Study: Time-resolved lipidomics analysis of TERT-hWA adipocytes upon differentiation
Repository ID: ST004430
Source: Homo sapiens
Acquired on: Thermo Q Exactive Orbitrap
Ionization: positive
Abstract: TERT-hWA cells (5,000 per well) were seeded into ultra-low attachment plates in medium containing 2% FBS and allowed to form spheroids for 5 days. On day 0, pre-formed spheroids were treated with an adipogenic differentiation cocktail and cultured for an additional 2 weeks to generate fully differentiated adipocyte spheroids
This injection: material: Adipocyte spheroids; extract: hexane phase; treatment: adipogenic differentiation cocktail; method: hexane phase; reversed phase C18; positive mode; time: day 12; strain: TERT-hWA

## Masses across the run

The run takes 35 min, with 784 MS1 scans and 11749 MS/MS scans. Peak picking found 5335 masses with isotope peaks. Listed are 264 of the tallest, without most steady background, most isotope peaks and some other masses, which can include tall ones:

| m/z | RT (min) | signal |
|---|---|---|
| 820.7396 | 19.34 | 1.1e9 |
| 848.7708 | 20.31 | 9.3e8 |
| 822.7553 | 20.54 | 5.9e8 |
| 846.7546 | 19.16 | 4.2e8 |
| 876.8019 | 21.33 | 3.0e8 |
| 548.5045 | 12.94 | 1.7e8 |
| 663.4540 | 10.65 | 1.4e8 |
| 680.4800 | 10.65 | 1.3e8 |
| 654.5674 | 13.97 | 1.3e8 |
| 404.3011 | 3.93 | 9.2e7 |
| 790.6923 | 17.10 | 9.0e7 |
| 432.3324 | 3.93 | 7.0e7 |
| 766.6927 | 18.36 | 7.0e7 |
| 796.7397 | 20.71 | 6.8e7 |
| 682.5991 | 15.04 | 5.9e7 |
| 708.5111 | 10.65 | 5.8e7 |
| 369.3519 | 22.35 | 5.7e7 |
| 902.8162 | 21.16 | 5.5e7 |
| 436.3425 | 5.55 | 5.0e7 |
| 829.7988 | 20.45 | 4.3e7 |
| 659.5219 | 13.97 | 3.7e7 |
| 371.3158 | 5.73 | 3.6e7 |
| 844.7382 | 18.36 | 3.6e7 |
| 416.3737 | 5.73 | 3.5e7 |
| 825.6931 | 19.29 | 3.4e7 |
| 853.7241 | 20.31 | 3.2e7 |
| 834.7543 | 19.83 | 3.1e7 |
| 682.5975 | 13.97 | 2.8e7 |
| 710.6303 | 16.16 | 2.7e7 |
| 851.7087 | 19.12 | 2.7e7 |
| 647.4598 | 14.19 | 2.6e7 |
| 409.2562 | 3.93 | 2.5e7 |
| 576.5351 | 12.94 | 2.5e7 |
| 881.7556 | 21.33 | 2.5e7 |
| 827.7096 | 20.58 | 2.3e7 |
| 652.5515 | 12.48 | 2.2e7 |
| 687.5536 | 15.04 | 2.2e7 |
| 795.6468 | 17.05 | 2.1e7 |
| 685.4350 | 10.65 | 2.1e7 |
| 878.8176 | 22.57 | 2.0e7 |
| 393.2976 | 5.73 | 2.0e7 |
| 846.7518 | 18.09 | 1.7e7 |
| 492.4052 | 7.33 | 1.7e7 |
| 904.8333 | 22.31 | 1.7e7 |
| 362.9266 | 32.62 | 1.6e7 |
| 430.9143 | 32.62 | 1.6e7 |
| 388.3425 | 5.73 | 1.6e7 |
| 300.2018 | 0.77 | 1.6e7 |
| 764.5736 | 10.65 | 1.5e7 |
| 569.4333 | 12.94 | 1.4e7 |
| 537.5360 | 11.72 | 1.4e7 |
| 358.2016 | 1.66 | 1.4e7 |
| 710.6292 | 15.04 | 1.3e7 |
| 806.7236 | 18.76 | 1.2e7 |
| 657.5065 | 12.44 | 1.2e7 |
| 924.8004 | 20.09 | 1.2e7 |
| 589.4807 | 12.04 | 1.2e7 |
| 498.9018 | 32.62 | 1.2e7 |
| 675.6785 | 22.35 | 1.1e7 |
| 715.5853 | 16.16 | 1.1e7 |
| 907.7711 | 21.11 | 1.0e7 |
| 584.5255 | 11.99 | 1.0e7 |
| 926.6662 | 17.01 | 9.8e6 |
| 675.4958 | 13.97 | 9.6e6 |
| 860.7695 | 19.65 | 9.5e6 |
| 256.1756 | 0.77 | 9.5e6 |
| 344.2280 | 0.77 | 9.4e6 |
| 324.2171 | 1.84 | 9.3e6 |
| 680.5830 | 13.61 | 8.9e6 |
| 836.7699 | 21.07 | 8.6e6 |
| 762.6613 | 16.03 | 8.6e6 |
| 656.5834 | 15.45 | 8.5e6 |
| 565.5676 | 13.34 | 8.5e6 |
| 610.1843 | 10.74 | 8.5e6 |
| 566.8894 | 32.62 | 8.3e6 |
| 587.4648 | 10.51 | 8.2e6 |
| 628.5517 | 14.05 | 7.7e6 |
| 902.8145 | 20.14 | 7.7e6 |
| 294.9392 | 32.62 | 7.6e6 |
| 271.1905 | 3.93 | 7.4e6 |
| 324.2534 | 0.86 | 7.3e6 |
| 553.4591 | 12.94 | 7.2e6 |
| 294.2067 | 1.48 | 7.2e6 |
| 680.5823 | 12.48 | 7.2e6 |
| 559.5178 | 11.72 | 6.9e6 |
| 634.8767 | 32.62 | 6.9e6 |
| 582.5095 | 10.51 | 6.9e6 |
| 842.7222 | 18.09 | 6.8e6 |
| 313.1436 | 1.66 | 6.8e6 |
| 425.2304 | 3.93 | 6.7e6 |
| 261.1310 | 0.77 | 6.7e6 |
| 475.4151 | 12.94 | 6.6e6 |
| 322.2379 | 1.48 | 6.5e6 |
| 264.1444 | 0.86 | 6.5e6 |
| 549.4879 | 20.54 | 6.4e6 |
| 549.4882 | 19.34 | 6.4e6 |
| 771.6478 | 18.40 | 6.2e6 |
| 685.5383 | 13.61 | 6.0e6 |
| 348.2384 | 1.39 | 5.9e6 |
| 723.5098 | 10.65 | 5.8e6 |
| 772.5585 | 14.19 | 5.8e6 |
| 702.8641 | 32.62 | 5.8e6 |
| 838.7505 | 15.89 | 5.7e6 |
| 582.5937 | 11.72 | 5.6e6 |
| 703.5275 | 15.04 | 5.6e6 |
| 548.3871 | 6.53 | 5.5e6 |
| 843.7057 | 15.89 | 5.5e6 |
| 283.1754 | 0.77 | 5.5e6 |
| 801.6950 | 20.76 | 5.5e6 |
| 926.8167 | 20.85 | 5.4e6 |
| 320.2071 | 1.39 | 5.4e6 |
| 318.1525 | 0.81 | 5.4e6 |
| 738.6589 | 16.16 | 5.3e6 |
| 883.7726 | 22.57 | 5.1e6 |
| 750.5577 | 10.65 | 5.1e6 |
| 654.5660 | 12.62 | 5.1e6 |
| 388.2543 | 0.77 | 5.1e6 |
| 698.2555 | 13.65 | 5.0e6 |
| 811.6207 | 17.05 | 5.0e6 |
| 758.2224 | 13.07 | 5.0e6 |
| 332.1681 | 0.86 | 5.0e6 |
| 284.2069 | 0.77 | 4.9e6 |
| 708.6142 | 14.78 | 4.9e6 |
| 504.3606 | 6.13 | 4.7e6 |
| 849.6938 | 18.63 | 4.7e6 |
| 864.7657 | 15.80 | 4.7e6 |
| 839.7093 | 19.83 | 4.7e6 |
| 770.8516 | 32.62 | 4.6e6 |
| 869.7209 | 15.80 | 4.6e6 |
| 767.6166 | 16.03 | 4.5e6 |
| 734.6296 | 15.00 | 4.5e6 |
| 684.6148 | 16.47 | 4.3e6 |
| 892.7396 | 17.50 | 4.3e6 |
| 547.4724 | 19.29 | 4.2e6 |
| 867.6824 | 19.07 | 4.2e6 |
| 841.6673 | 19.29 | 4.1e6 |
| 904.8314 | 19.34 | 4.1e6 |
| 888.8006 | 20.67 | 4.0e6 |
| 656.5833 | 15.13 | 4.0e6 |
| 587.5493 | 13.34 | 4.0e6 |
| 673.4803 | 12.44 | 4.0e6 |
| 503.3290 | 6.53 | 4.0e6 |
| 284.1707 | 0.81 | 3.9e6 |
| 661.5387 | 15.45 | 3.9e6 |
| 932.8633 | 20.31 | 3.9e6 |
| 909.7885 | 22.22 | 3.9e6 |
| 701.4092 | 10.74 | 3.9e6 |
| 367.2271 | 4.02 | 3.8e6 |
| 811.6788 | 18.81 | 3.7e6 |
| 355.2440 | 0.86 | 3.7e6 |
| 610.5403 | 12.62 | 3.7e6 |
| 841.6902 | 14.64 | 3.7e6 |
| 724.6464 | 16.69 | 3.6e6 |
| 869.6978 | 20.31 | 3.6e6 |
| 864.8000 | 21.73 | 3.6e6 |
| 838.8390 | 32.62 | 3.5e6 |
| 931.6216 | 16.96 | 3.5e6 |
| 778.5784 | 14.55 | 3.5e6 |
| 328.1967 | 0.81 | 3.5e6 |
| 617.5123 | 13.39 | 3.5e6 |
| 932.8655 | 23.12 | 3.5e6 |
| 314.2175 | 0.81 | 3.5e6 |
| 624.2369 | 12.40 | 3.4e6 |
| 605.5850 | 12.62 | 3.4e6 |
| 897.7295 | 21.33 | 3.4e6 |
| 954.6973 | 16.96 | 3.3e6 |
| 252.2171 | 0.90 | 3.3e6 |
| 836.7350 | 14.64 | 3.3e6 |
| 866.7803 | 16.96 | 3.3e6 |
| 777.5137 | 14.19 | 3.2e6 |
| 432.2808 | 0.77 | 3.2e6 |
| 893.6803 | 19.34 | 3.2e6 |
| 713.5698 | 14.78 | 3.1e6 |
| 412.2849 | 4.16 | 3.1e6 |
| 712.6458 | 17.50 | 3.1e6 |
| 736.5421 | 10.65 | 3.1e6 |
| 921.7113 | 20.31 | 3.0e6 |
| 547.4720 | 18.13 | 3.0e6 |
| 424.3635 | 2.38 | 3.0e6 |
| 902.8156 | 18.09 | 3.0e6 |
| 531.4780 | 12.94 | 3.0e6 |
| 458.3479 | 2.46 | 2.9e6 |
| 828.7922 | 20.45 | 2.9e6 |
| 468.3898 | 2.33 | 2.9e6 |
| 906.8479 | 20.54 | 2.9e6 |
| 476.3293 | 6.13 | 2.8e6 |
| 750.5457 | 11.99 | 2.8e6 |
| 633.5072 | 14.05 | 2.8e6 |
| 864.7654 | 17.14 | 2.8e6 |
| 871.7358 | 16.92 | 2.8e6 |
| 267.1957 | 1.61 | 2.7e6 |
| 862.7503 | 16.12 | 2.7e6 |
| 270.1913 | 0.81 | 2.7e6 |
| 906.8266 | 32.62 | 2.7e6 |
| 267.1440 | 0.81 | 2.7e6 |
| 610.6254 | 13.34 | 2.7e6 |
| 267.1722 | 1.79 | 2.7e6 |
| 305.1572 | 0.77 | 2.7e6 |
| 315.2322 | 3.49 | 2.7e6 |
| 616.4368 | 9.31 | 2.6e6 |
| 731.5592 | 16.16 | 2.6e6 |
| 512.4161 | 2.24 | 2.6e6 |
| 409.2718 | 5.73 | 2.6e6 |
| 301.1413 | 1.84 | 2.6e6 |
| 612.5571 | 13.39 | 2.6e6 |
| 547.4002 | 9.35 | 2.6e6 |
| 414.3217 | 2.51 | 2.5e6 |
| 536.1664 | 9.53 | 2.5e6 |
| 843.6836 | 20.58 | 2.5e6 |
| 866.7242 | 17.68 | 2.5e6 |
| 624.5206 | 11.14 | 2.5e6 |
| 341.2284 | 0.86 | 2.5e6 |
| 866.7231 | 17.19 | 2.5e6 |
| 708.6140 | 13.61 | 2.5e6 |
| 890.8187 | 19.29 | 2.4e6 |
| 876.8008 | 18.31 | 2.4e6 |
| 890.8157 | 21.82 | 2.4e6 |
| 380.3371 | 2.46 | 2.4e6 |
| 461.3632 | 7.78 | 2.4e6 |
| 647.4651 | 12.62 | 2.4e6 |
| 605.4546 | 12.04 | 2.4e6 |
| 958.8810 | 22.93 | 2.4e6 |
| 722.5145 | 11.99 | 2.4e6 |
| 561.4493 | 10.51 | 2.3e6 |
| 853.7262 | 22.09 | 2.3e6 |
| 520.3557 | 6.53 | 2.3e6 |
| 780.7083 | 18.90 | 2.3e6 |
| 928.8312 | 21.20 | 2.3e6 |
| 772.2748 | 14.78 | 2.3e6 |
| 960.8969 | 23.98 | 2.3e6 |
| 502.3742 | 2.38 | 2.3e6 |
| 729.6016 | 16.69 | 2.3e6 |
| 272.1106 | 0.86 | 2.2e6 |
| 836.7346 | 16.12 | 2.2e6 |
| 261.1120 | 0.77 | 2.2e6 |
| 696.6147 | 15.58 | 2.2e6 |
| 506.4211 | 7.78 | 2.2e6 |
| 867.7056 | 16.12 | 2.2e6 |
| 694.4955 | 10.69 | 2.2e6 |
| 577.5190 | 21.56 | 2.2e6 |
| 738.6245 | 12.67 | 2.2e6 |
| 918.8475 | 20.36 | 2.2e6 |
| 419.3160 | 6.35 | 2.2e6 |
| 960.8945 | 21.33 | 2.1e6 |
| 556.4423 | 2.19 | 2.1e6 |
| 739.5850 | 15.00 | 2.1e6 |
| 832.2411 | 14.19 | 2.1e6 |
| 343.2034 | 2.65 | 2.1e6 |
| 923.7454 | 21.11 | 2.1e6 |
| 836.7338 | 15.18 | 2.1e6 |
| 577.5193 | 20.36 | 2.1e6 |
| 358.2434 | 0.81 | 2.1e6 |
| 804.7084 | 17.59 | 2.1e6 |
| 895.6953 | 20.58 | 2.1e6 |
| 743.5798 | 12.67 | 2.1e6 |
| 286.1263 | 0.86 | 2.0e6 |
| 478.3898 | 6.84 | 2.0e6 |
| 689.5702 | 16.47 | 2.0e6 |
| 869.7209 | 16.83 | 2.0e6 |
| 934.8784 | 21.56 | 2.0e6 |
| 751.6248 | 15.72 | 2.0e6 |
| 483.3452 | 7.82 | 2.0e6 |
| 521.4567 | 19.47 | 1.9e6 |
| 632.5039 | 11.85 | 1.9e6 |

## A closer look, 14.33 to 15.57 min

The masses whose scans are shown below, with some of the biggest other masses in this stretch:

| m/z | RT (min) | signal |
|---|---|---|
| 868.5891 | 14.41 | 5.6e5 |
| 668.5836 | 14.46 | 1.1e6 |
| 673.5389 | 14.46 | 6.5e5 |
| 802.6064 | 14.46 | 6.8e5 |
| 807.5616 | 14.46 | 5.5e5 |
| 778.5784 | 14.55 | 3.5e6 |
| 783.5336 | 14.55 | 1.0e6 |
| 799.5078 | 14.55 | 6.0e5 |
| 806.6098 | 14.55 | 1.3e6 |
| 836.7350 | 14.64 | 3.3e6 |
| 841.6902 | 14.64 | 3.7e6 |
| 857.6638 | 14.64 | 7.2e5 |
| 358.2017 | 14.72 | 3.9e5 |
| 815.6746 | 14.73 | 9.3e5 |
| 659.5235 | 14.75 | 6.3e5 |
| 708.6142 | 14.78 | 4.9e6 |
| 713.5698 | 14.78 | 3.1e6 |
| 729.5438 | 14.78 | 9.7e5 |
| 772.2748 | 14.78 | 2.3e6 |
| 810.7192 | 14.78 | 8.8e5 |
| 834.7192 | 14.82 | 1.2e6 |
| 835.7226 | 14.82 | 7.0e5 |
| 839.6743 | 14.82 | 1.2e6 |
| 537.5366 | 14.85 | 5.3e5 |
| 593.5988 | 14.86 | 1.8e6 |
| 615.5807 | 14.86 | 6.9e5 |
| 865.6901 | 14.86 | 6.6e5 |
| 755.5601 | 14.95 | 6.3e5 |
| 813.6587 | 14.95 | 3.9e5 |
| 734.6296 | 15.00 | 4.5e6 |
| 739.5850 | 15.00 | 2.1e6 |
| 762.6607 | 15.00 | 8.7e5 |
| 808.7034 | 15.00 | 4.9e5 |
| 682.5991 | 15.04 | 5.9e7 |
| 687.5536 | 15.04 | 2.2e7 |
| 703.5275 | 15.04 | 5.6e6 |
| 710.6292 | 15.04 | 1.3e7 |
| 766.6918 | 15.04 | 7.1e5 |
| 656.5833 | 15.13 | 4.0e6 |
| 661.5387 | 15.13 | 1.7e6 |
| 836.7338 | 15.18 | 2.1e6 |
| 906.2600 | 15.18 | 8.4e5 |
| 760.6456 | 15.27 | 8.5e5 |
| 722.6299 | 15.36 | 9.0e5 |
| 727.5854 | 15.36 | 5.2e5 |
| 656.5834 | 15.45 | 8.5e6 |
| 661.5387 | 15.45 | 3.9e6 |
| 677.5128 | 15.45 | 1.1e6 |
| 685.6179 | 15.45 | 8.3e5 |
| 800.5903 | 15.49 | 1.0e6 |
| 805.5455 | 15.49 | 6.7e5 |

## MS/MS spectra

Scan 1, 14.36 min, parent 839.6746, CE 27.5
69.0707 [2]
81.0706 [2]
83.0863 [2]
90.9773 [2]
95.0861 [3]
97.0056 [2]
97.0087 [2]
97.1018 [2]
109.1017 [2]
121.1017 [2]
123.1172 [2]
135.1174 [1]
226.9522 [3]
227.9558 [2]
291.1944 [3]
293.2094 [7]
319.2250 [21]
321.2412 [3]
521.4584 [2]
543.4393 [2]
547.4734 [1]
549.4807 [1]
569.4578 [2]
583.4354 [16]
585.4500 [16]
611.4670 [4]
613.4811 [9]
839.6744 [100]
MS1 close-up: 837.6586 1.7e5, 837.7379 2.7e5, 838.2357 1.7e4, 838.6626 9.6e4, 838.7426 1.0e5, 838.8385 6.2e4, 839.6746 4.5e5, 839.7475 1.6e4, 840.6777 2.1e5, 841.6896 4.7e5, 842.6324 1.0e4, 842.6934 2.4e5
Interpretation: Tentative composition C51H92NaO7+.
Peaks: 69.0707 C5H9+ | 81.0706 C6H9+ | 83.0863 C6H11+ | 95.0861 C7H11+ | 97.1018 C7H13+ | 109.1017 C8H13+ | 121.1017 C9H13+ | 123.1172 C9H15+ | 135.1174 C10H15+ | 291.1944 C16H28NaO3+ | 293.2094 C16H30NaO3+ | 319.2250 C18H32NaO3+ | 321.2412 C18H34NaO3+ | 543.4393 C33H60NaO4+ | 583.4354 C35H60NaO5+ | 585.4500 C35H62NaO5+ | 611.4670 C37H64NaO5+ | 613.4811 C37H66NaO5+ | 839.6744 precursor

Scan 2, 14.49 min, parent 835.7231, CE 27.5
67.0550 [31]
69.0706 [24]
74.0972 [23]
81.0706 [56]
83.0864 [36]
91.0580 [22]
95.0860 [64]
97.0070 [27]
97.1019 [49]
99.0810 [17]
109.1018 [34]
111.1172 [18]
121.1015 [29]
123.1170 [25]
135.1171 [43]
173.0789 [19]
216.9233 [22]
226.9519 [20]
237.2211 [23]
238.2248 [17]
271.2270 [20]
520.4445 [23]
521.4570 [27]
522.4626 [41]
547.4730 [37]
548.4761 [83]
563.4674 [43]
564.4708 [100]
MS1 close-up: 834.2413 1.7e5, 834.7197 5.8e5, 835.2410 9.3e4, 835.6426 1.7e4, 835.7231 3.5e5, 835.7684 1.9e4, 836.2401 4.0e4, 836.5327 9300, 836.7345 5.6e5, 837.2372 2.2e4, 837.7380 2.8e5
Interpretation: Composition C51H96NO7+; not identified further. The selected precursor is its M+1 isotope peak. Confidence 0.92.

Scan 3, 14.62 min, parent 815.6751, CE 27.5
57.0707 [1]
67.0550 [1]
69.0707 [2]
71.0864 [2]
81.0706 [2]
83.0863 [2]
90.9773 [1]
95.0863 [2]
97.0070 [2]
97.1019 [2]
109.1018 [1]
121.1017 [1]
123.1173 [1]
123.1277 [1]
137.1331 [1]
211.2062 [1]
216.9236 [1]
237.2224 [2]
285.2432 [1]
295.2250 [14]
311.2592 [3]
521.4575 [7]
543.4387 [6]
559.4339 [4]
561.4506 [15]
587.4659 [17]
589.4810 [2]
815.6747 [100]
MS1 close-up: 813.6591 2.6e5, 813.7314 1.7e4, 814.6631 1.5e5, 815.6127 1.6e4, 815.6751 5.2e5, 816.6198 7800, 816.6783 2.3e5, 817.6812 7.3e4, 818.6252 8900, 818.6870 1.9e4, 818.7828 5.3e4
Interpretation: Tentative composition C49H92NaO7+.
Peaks: 57.0707 C4H9+ | 67.0550 C5H7+ | 69.0707 C5H9+ | 71.0864 C5H11+ | 81.0706 C6H9+ | 83.0863 C6H11+ | 95.0863 C7H11+ | 97.1019 C7H13+ | 109.1018 C8H13+ | 121.1017 C9H13+ | 123.1173 C9H15+ | 137.1331 C10H17+ | 211.2062 C14H27O+ | 237.2224 C16H29O+ | 285.2432 C17H33O3+ | 295.2250 C16H32NaO3+ | 311.2592 C19H35O3+ | 543.4387 C33H60NaO4+ | 559.4339 C33H60NaO5+ | 561.4506 C33H62NaO5+ | 587.4659 C35H64NaO5+ | 589.4810 C35H66NaO5+ | 815.6747 precursor

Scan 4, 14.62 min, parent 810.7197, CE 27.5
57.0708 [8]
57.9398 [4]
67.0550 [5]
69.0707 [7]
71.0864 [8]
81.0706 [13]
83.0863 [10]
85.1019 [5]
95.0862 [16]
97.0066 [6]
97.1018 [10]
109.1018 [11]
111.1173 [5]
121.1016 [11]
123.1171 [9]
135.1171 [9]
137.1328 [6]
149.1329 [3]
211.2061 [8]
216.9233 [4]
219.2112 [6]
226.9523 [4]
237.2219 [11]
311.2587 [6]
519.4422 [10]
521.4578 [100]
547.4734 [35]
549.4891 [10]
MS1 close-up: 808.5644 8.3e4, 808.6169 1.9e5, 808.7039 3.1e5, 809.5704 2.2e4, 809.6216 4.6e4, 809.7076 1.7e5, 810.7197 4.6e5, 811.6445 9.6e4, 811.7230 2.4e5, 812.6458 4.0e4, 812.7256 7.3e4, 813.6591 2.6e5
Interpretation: Likely formula C49H92O7 ([M+NH4]+, ion C49H96NO7+). Confidence 0.85.
Peaks: 57.0708 C4H9+ | 67.0550 C5H7+ | 69.0707 C5H9+ | 71.0864 C5H11+ | 81.0706 C6H9+ | 83.0863 C6H11+ | 85.1019 C6H13+ | 95.0862 C7H11+ | 97.1018 C7H13+ | 109.1018 C8H13+ | 111.1173 C8H15+ | 121.1016 C9H13+ | 123.1171 C9H15+ | 135.1171 C10H15+ | 137.1328 C10H17+ | 211.2061 C14H27O+ | 219.2112 C16H27+ | 237.2219 C16H29O+ | 311.2587 C19H35O3+ | 521.4578 C33H61O4+ | 549.4891 C35H65O4+

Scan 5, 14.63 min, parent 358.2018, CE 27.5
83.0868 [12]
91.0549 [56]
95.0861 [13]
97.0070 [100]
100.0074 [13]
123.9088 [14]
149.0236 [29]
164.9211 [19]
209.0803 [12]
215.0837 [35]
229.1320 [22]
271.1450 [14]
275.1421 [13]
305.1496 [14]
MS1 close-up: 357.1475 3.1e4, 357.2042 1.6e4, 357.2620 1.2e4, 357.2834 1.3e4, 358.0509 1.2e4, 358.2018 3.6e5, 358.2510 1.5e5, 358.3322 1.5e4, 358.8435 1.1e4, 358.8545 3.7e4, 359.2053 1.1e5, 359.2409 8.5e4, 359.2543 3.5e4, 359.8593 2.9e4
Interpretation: Tentative composition C21H28NO4+. This scan alone may not settle the call. Some main peaks are unassigned, so the spectrum may be mixed.

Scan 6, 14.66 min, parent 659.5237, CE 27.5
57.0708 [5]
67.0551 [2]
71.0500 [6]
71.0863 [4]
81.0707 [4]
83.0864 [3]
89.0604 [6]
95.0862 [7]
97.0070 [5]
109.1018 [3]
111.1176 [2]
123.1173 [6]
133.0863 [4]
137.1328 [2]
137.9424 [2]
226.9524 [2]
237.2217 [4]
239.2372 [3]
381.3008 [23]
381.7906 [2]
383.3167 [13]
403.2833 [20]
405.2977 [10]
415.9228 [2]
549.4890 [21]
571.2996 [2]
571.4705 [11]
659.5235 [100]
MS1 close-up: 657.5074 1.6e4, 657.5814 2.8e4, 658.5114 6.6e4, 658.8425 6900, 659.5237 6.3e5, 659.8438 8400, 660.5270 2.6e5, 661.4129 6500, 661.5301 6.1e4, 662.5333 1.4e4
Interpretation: Tentative composition C39H72NaO6+.
Peaks: 57.0708 C4H9+ | 67.0551 C5H7+ | 71.0500 C4H7O+ | 71.0863 C5H11+ | 81.0707 C6H9+ | 83.0864 C6H11+ | 95.0862 C7H11+ | 109.1018 C8H13+ | 111.1176 C8H15+ | 123.1173 C9H15+ | 137.1328 C10H17+ | 237.2217 C16H29O+ | 239.2372 C16H31O+ | 383.3167 C23H43O4+ | 403.2833 C23H40NaO4+ | 405.2977 C23H42NaO4+ | 571.4705 C35H64NaO4+ (C4H8O2 lost) | 659.5235 precursor

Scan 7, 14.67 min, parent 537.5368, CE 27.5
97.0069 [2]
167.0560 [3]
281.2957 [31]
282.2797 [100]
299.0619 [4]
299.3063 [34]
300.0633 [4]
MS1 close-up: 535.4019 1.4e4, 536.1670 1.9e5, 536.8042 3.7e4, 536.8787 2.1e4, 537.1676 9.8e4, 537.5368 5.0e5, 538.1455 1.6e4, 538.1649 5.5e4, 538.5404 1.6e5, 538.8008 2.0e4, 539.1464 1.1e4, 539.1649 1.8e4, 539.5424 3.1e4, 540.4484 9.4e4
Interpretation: [M+H]+ of C34H68N2O2; probably N-[2-(hexadecanoylamino)ethyl]hexadecanamide, CCCCCCCCCCCCCCCC(=O)NCCNC(=O)CCCCCCCCCCCCCCC or a near isomer. Confidence 0.73.
Peaks: 281.2957 C18H37N2+ | 282.2797 C18H36NO+ | 299.3063 C18H39N2O+

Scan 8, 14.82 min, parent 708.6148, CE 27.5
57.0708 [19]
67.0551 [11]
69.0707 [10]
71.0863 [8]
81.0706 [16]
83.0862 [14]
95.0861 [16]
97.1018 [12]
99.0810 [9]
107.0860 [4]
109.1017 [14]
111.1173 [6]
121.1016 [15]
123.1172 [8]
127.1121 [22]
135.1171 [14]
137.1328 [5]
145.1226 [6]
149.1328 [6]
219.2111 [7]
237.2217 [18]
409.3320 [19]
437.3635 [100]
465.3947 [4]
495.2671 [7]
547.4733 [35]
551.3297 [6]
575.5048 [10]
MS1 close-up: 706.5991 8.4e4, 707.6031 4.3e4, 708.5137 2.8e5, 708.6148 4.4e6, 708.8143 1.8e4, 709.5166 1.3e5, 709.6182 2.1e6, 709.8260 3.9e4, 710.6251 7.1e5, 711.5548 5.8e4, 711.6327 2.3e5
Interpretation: Lipid: TG 40:2 (C43H78O6, [M+NH4]+).
Peaks: 57.0708 C4H9+ | 67.0551 C5H7+ | 69.0707 C5H9+ | 71.0863 C5H11+ | 81.0706 C6H9+ | 83.0862 C6H11+ | 95.0861 C7H11+ | 97.1018 C7H13+ | 99.0810 C6H11O+ | 109.1017 C8H13+ | 111.1173 C8H15+ | 121.1016 C9H13+ | 123.1172 C9H15+ | 127.1121 C8H15O+ | 135.1171 C10H15+ | 137.1328 C10H17+ | 145.1226 C8H17O2+ | 149.1328 C11H17+ | 219.2111 C16H27+ | 237.2217 C16H29O+ | 409.3320 C25H45O4+ | 437.3635 C27H49O4+ | 547.4733 C35H63O4+ | 575.5048 C37H67O4+

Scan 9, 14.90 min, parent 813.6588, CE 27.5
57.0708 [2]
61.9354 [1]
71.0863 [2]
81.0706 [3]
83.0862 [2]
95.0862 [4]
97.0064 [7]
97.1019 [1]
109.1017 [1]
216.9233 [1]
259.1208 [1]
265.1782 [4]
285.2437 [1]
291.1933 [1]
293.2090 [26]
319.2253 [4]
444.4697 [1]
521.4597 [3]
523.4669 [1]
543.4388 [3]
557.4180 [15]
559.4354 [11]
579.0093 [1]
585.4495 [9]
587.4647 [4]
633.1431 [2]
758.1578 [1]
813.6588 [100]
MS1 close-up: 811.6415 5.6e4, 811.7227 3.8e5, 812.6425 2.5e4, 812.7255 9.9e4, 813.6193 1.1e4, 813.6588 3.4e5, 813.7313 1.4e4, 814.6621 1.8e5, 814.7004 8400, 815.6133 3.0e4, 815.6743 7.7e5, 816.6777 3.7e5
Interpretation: Tentative composition C49H90NaO7+.
Peaks: 57.0708 C4H9+ | 71.0863 C5H11+ | 81.0706 C6H9+ | 83.0862 C6H11+ | 95.0862 C7H11+ | 97.1019 C7H13+ | 109.1017 C8H13+ | 265.1782 C14H26NaO3+ | 285.2437 C17H33O3+ | 291.1933 C16H28NaO3+ | 293.2090 C16H30NaO3+ | 319.2253 C18H32NaO3+ | 521.4597 C33H61O4+ | 543.4388 C33H60NaO4+ | 557.4180 C33H58NaO5+ | 559.4354 C33H60NaO5+ | 585.4495 C35H62NaO5+ | 813.6588 precursor

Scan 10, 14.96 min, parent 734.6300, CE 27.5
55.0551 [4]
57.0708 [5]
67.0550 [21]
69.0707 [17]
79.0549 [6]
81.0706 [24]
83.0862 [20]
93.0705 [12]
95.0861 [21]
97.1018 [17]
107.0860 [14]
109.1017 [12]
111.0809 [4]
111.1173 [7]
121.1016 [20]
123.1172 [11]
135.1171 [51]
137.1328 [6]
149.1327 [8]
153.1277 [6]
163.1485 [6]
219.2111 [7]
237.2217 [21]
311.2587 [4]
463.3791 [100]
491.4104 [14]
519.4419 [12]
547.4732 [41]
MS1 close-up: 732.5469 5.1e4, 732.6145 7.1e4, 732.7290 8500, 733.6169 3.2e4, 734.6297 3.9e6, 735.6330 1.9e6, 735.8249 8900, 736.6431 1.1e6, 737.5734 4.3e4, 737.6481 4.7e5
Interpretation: triacylglycerol; TG 42:3; C45H80O6; [M+NH4]+.
Peaks: 57.0708 C4H9+ | 67.0550 C5H7+ | 69.0707 C5H9+ | 79.0549 C6H7+ | 81.0706 C6H9+ | 83.0862 C6H11+ | 93.0705 C7H9+ | 95.0861 C7H11+ | 97.1018 C7H13+ | 107.0860 C8H11+ | 109.1017 C8H13+ | 111.1173 C8H15+ | 121.1016 C9H13+ | 123.1172 C9H15+ | 135.1171 C10H15+ | 137.1328 C10H17+ | 149.1327 C11H17+ | 153.1277 C10H17O+ | 163.1485 C12H19+ | 219.2111 C16H27+ | 237.2217 C16H29O+ | 463.3791 C29H51O4+ | 491.4104 C31H55O4+ | 519.4419 C33H59O4+ | 547.4732 C35H63O4+

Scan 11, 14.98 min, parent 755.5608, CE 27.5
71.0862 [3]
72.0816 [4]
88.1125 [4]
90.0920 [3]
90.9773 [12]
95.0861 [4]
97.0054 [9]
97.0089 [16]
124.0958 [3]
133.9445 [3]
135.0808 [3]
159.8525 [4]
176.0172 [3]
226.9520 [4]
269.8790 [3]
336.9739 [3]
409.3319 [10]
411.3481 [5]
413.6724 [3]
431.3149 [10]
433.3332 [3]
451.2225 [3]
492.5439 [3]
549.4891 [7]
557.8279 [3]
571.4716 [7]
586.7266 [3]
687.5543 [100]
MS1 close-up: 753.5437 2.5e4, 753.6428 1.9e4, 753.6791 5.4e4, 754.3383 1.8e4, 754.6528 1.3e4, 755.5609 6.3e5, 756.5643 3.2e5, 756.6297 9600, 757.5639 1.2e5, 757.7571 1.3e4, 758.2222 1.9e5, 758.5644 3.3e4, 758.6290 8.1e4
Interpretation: Elutes with scan 10, and together they fit one molecule, C45H80O6, as [M+NH4]+ there and [M+K]+ here. So this ion is probably C45H80KO6+.

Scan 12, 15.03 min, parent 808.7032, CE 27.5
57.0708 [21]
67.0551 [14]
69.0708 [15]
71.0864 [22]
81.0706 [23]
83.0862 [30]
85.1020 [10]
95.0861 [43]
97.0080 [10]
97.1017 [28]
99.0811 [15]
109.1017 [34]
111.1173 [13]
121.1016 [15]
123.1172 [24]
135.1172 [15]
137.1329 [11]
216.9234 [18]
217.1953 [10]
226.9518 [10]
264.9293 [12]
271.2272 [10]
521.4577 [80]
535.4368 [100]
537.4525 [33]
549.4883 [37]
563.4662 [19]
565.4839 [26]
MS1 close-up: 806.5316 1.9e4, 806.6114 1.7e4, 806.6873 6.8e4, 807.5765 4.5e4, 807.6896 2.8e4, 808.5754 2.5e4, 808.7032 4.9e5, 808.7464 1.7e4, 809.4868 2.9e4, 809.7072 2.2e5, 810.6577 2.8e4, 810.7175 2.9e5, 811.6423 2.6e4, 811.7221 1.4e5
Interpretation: Tentative composition C49H94NO7+.
Peaks: 57.0708 C4H9+ | 67.0551 C5H7+ | 69.0708 C5H9+ | 71.0864 C5H11+ | 81.0706 C6H9+ | 83.0862 C6H11+ | 85.1020 C6H13+ | 95.0861 C7H11+ | 97.1017 C7H13+ | 99.0811 C6H11O+ | 109.1017 C8H13+ | 111.1173 C8H15+ | 121.1016 C9H13+ | 123.1172 C9H15+ | 135.1172 C10H15+ | 137.1329 C10H17+ | 217.1953 C16H25+ | 271.2272 C16H31O3+ | 521.4577 C33H61O4+ | 535.4368 C33H59O5+ | 537.4525 C33H61O5+ | 549.4883 C35H65O4+ | 565.4839 C35H65O5+

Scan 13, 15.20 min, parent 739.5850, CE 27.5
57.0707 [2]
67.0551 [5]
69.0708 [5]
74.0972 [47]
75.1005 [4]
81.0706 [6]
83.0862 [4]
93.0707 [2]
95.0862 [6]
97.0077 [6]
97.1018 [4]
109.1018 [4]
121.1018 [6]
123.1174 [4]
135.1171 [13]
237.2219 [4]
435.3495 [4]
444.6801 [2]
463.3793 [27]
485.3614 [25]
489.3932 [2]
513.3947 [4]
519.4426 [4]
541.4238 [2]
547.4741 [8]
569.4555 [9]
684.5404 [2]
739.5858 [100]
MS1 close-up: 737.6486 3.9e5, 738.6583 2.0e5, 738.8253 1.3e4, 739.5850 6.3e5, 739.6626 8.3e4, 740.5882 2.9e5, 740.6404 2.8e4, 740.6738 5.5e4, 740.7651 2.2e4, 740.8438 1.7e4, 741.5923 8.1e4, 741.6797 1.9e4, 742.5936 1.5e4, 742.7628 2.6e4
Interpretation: This mass peaks at the same time as that of scan 10, and together they fit one molecule, C45H80O6, as [M+NH4]+ there and [M+Na]+ here. The ion is then C45H80NaO6+.
Peaks: 57.0707 C4H9+ | 67.0551 C5H7+ | 69.0708 C5H9+ | 81.0706 C6H9+ | 83.0862 C6H11+ | 93.0707 C7H9+ | 95.0862 C7H11+ | 97.1018 C7H13+ | 109.1018 C8H13+ | 121.1018 C9H13+ | 123.1174 C9H15+ | 135.1171 C10H15+ | 237.2219 C16H29O+ | 435.3495 C27H47O4+ | 485.3614 C29H50NaO4+ | 489.3932 C29H54NaO4+ | 541.4238 C33H58NaO4+ | 569.4555 C35H62NaO4+ | 739.5858 precursor

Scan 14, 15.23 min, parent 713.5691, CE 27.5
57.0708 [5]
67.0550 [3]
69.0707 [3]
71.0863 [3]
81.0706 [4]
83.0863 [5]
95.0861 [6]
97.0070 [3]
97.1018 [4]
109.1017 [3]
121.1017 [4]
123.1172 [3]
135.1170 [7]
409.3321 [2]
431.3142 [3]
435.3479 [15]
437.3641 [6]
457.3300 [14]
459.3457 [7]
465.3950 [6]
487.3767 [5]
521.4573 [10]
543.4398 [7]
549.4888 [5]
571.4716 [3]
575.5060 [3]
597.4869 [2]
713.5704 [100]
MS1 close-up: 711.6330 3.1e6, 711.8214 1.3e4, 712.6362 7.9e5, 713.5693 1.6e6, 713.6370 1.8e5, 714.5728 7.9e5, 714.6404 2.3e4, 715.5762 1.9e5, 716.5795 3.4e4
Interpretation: This mass peaks at the same time as that of scan 8, and the two masses fit one molecule, C43H78O6, as [M+NH4]+ there and [M+Na]+ here. That would make the ion C43H78NaO6+.
Peaks: 57.0708 C4H9+ | 67.0550 C5H7+ | 69.0707 C5H9+ | 71.0863 C5H11+ | 81.0706 C6H9+ | 83.0863 C6H11+ | 95.0861 C7H11+ | 97.1018 C7H13+ | 109.1017 C8H13+ | 121.1017 C9H13+ | 123.1172 C9H15+ | 135.1170 C10H15+ | 431.3142 C25H44NaO4+ | 437.3641 C27H49O4+ | 457.3300 C27H46NaO4+ | 459.3457 C27H48NaO4+ | 487.3767 C29H52NaO4+ | 543.4398 C33H60NaO4+ | 571.4716 C35H64NaO4+ | 597.4869 C37H66NaO4+ | 713.5704 precursor

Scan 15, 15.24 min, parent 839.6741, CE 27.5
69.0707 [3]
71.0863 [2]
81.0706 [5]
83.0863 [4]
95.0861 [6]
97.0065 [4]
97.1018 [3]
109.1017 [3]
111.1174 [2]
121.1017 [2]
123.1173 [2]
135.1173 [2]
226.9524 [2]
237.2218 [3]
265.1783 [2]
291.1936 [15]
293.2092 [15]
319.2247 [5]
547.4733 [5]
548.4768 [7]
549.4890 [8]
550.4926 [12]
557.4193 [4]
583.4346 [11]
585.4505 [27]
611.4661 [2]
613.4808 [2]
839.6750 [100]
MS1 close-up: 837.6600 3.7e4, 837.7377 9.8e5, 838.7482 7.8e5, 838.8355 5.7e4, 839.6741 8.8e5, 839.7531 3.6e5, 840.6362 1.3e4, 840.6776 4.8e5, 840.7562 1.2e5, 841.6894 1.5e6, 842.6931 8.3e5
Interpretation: Tentative composition C51H92NaO7+.
Peaks: 69.0707 C5H9+ | 71.0863 C5H11+ | 81.0706 C6H9+ | 83.0863 C6H11+ | 95.0861 C7H11+ | 97.1018 C7H13+ | 109.1017 C8H13+ | 111.1174 C8H15+ | 121.1017 C9H13+ | 123.1173 C9H15+ | 135.1173 C10H15+ | 237.2218 C16H29O+ | 265.1783 C14H26NaO3+ | 291.1936 C16H28NaO3+ | 293.2092 C16H30NaO3+ | 319.2247 C18H32NaO3+ | 557.4193 C33H58NaO5+ | 583.4346 C35H60NaO5+ | 585.4505 C35H62NaO5+ | 611.4661 C37H64NaO5+ | 613.4808 C37H66NaO5+ | 839.6750 precursor

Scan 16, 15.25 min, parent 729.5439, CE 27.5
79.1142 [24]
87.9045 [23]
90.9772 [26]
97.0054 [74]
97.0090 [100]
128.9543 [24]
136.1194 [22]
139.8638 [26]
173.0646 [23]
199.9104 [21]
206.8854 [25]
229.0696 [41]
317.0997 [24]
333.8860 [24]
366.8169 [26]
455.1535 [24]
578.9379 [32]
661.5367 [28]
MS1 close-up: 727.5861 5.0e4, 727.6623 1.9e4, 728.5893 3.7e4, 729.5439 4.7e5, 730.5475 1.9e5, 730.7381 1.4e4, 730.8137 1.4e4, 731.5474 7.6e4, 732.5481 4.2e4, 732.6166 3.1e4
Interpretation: This mass peaks at the same time as that of scan 8, and together they fit one molecule, C43H78O6, as [M+NH4]+ there and [M+K]+ here. So this ion is probably C43H78KO6+.

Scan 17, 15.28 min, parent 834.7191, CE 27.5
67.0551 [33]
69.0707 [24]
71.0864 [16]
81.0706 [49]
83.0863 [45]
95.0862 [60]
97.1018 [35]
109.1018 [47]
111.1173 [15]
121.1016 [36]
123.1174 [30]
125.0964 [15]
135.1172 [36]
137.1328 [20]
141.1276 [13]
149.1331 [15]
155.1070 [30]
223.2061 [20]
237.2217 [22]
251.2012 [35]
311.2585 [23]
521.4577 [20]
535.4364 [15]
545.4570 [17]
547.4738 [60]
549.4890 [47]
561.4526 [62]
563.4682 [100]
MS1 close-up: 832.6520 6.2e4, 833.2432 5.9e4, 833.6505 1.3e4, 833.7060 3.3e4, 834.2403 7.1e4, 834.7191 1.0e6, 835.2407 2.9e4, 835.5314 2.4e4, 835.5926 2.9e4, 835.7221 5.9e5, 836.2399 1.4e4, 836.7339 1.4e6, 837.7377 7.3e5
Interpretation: Tentative composition C51H96NO7+.
Peaks: 67.0551 C5H7+ | 69.0707 C5H9+ | 71.0864 C5H11+ | 81.0706 C6H9+ | 83.0863 C6H11+ | 95.0862 C7H11+ | 97.1018 C7H13+ | 109.1018 C8H13+ | 111.1173 C8H15+ | 121.1016 C9H13+ | 123.1174 C9H15+ | 125.0964 C8H13O+ | 135.1172 C10H15+ | 137.1328 C10H17+ | 141.1276 C9H17O+ | 149.1331 C11H17+ | 155.1070 C9H15O2+ | 223.2061 C15H27O+ | 237.2217 C16H29O+ | 251.2012 C16H27O2+ | 311.2585 C19H35O3+ | 521.4577 C33H61O4+ | 535.4364 C33H59O5+ | 545.4570 C35H61O4+ | 547.4738 C35H63O4+ | 549.4890 C35H65O4+ | 561.4526 C35H61O5+ | 563.4682 C35H63O5+

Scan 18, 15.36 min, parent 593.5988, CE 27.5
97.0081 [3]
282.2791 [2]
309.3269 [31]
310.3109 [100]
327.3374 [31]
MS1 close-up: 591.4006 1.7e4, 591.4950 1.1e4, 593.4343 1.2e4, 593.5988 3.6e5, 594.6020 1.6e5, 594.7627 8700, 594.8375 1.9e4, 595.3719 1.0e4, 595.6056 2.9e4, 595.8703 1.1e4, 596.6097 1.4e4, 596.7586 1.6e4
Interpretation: [M+H]+ of C38H76N2O2; probably CCCCCCCCCCCCCCCCCC(=O)NCCNC(=O)CCCCCCCCCCCCCCCCC or a near isomer. Confidence 0.74.
Peaks: 309.3269 C20H41N2+ | 310.3109 C20H40NO+ | 327.3374 C20H43N2O+

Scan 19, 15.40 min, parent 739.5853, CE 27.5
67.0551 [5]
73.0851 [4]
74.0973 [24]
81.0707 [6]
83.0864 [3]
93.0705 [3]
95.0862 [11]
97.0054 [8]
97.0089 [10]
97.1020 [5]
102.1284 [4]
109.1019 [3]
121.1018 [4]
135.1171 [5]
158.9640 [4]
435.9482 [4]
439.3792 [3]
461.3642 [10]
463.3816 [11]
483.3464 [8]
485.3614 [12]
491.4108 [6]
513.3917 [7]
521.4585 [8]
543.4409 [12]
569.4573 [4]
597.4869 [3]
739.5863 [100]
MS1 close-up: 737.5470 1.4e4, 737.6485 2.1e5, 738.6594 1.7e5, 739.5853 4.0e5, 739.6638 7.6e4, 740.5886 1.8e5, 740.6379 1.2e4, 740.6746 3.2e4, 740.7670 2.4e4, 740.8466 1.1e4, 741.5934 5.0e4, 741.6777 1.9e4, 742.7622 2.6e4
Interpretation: This mass peaks at the same time as that of scan 10, and the two masses fit one molecule, C45H80O6, as [M+NH4]+ there and [M+Na]+ here. The ion is then C45H80NaO6+.
Peaks: 67.0551 C5H7+ | 81.0707 C6H9+ | 83.0864 C6H11+ | 93.0705 C7H9+ | 95.0862 C7H11+ | 97.1020 C7H13+ | 109.1019 C8H13+ | 121.1018 C9H13+ | 135.1171 C10H15+ | 463.3816 C29H51O4+ | 483.3464 C29H48NaO4+ | 485.3614 C29H50NaO4+ | 513.3917 C31H54NaO4+ | 543.4409 C33H60NaO4+ | 597.4869 C37H66NaO4+ | 739.5863 precursor

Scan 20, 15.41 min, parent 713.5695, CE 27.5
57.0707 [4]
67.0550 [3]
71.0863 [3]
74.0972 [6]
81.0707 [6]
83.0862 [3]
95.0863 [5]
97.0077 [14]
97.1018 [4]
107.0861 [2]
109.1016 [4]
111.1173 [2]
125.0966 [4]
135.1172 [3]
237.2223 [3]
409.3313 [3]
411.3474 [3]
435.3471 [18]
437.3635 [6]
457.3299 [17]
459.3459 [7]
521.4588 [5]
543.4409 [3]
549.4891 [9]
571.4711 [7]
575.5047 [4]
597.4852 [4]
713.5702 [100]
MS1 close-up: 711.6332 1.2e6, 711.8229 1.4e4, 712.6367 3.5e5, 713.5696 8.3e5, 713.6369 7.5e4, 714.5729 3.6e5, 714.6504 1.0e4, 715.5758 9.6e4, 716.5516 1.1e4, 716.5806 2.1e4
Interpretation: This mass peaks at the same time as that of scan 8, and the two masses fit one molecule, C43H78O6, as [M+NH4]+ there and [M+Na]+ here. That would make the ion C43H78NaO6+.
Peaks: 57.0707 C4H9+ | 67.0550 C5H7+ | 71.0863 C5H11+ | 81.0707 C6H9+ | 83.0862 C6H11+ | 95.0863 C7H11+ | 97.1018 C7H13+ | 107.0861 C8H11+ | 109.1016 C8H13+ | 111.1173 C8H15+ | 125.0966 C8H13O+ | 135.1172 C10H15+ | 237.2223 C16H29O+ | 409.3313 C23H46NaO4+ | 457.3299 C27H46NaO4+ | 459.3459 C27H48NaO4+ | 521.4588 C33H61O4+ | 543.4409 C33H60NaO4+ | 571.4711 C35H64NaO4+ | 713.5702 precursor

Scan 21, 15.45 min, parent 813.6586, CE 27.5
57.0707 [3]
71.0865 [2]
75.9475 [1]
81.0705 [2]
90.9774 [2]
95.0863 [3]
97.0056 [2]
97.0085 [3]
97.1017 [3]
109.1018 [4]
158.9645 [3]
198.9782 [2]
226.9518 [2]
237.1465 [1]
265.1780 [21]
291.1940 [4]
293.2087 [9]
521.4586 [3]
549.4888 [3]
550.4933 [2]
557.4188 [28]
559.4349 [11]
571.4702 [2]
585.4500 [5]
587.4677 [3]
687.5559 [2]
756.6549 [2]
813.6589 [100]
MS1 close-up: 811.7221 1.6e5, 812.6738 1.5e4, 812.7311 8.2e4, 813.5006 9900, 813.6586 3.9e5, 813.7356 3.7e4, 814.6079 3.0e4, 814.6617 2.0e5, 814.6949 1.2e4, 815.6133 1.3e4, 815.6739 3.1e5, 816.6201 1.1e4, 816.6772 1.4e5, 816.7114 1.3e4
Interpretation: Tentative composition C49H90NaO7+.
Peaks: 57.0707 C4H9+ | 71.0865 C5H11+ | 81.0705 C6H9+ | 95.0863 C7H11+ | 97.1017 C7H13+ | 109.1018 C8H13+ | 237.1465 C12H22NaO3+ | 265.1780 C14H26NaO3+ | 291.1940 C16H28NaO3+ | 557.4188 C33H58NaO5+ | 559.4349 C33H60NaO5+ | 571.4702 C35H64NaO4+ | 585.4500 C35H62NaO5+ | 687.5559 C41H76NaO6+ | 813.6589 precursor

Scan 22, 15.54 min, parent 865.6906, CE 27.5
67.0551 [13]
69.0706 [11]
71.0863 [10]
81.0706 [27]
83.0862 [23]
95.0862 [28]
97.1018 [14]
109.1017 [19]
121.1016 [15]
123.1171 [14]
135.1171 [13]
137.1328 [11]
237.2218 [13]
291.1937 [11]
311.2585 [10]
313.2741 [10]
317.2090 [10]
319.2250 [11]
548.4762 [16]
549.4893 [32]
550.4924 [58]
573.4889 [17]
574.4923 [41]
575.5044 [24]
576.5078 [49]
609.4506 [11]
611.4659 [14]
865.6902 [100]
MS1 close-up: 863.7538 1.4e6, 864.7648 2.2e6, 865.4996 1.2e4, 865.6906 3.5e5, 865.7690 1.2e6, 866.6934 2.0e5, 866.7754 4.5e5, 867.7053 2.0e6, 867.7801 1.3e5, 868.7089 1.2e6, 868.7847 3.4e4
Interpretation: Composition C53H94NaO7+; not identified further. Confidence 0.90. Likely class: Glycerolipids. This scan alone may not settle the call. The spectrum may be mixed.
Peaks: 67.0551 C5H7+ | 69.0706 C5H9+ | 71.0863 C5H11+ | 81.0706 C6H9+ | 83.0862 C6H11+ | 95.0862 C7H11+ | 97.1018 C7H13+ | 109.1017 C8H13+ | 121.1016 C9H13+ | 123.1171 C9H15+ | 135.1171 C10H15+ | 137.1328 C10H17+ | 237.2218 C16H29O+ | 291.1937 C16H28NaO3+ | 313.2741 C19H37O3+ | 317.2090 C18H30NaO3+ | 319.2250 C18H32NaO3+ | 609.4506 C37H62NaO5+ | 611.4659 C37H64NaO5+ | 865.6902 precursor

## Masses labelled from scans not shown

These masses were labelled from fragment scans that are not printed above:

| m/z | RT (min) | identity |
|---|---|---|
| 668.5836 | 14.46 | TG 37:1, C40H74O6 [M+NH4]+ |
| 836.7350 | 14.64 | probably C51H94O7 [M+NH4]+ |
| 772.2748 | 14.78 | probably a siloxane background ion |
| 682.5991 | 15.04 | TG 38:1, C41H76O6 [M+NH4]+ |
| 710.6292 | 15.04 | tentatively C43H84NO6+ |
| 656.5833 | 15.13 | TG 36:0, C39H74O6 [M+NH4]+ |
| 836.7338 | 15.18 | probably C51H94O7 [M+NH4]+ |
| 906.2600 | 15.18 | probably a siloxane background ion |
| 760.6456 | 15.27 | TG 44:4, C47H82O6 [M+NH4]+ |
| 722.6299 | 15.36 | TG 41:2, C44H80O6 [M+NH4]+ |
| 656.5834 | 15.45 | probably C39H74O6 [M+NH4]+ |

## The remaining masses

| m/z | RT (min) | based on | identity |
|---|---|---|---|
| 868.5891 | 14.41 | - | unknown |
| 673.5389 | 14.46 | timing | probably [M+Na]+ of the molecule that gives 668.5836 (TG 37:1) |
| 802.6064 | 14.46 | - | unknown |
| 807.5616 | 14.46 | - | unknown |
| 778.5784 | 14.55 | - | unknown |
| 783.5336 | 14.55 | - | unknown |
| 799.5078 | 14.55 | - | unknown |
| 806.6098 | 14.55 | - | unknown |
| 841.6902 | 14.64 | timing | probably [M+Na]+ of the molecule that gives 836.7350 (C51H94O7) |
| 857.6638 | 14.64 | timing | probably [M+K]+ of the molecule that gives 836.7350 (C51H94O7) |
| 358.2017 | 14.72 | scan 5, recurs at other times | tentatively C21H28NO4+ (the spectrum may be mixed) (perhaps background, or a peak's tail) |
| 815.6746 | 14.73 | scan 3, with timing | probably [M+Na]+ of the molecule that gives 810.7192 (C49H92O7) |
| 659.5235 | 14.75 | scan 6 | tentatively C39H72NaO6+ |
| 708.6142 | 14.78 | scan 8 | TG 40:2, C43H78O6 [M+NH4]+ |
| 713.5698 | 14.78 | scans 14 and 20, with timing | probably [M+Na]+ of the molecule that gives 708.6142 (TG 40:2) |
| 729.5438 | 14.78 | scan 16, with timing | probably [M+K]+ of the molecule that gives 708.6142 (TG 40:2) |
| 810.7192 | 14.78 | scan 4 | probably C49H92O7 [M+NH4]+ |
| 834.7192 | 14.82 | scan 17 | tentatively C51H96NO7+ |
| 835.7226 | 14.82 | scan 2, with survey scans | probably an isotope peak of 834.7192 |
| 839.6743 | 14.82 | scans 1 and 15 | tentatively C51H92NaO7+ |
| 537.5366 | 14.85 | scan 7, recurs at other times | likely N-[2-(hexadecanoylamino)ethyl]hexadecanamide or an isomer, C34H68N2O2 [M+H]+, usually a lab contaminant (perhaps background, or a peak's tail) |
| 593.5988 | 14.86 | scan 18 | likely CCCCCCCCCCCCCCCCCC(=O)NCCNC(=O)CCCCCCCCCCCCCCCCC or an isomer, C38H76N2O2 [M+H]+, usually a lab contaminant |
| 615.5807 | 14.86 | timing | probably [M+Na]+ of the molecule that gives 593.5988 (C38H76N2O2), usually a lab contaminant |
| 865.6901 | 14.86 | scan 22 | probably C53H94NaO7+ (the spectrum may be mixed) |
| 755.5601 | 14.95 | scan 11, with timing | probably [M+K]+ of the molecule that gives 734.6296 (TG 42:3) |
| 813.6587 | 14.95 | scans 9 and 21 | tentatively C49H90NaO7+ |
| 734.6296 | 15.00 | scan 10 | TG 42:3, C45H80O6 [M+NH4]+ |
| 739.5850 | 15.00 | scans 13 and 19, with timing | probably [M+Na]+ of the molecule that gives 734.6296 (TG 42:3) |
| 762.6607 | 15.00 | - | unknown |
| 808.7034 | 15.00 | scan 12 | tentatively C49H94NO7+ |
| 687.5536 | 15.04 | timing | probably [M+Na]+ of the molecule that gives 682.5991 (TG 38:1) |
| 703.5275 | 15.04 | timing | probably [M+K]+ of the molecule that gives 682.5991 (TG 38:1) |
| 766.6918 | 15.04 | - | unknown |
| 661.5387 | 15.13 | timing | probably [M+Na]+ of the molecule that gives 656.5833 (TG 36:0) |
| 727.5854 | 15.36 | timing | probably [M+Na]+ of the molecule that gives 722.6299 (TG 41:2) |
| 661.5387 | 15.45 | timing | probably [M+Na]+ of the molecule that gives 656.5834 (C39H74O6) |
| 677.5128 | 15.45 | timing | probably [M+K]+ of the molecule that gives 656.5834 (C39H74O6) |
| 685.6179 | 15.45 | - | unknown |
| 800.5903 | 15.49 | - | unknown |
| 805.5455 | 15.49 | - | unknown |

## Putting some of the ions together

- At 14.46 min, 2 masses probably come from one molecule, TG 37:1 (C40H74O6): 668.5836 [M+NH4]+ and 673.5389 [M+Na]+.
- At 14.64 min, 3 masses probably come from one molecule, C51H94O7: 836.7350 [M+NH4]+, 841.6902 [M+Na]+ and 857.6638 [M+K]+.
- At 14.78 min, 3 masses probably come from one molecule, TG 40:2 (C43H78O6): 708.6142 [M+NH4]+, 713.5698 [M+Na]+ and 729.5438 [M+K]+.
- At 14.78 min, 2 masses probably come from one molecule, C49H92O7: 810.7192 [M+NH4]+ and 815.6746 [M+Na]+.
- At 14.86 min, 2 masses probably come from one molecule, likely CCCCCCCCCCCCCCCCCC(=O)NCCNC(=O)CCCCCCCCCCCCCCCCC or an isomer (C38H76N2O2), usually a lab contaminant: 593.5988 [M+H]+ and 615.5807 [M+Na]+.
- At 15.00 min, 3 masses probably come from one molecule, TG 42:3 (C45H80O6): 734.6296 [M+NH4]+, 739.5850 [M+Na]+ and 755.5601 [M+K]+.
- At 15.04 min, 3 masses probably come from one molecule, TG 38:1 (C41H76O6): 682.5991 [M+NH4]+, 687.5536 [M+Na]+ and 703.5275 [M+K]+.
- At 15.13 min, 2 masses probably come from one molecule, TG 36:0 (C39H74O6): 656.5833 [M+NH4]+ and 661.5387 [M+Na]+.
- At 15.36 min, 2 masses probably come from one molecule, TG 41:2 (C44H80O6): 722.6299 [M+NH4]+ and 727.5854 [M+Na]+.
- At 15.45 min, 3 masses probably come from one molecule, C39H74O6: 656.5834 [M+NH4]+, 661.5387 [M+Na]+ and 677.5128 [M+K]+.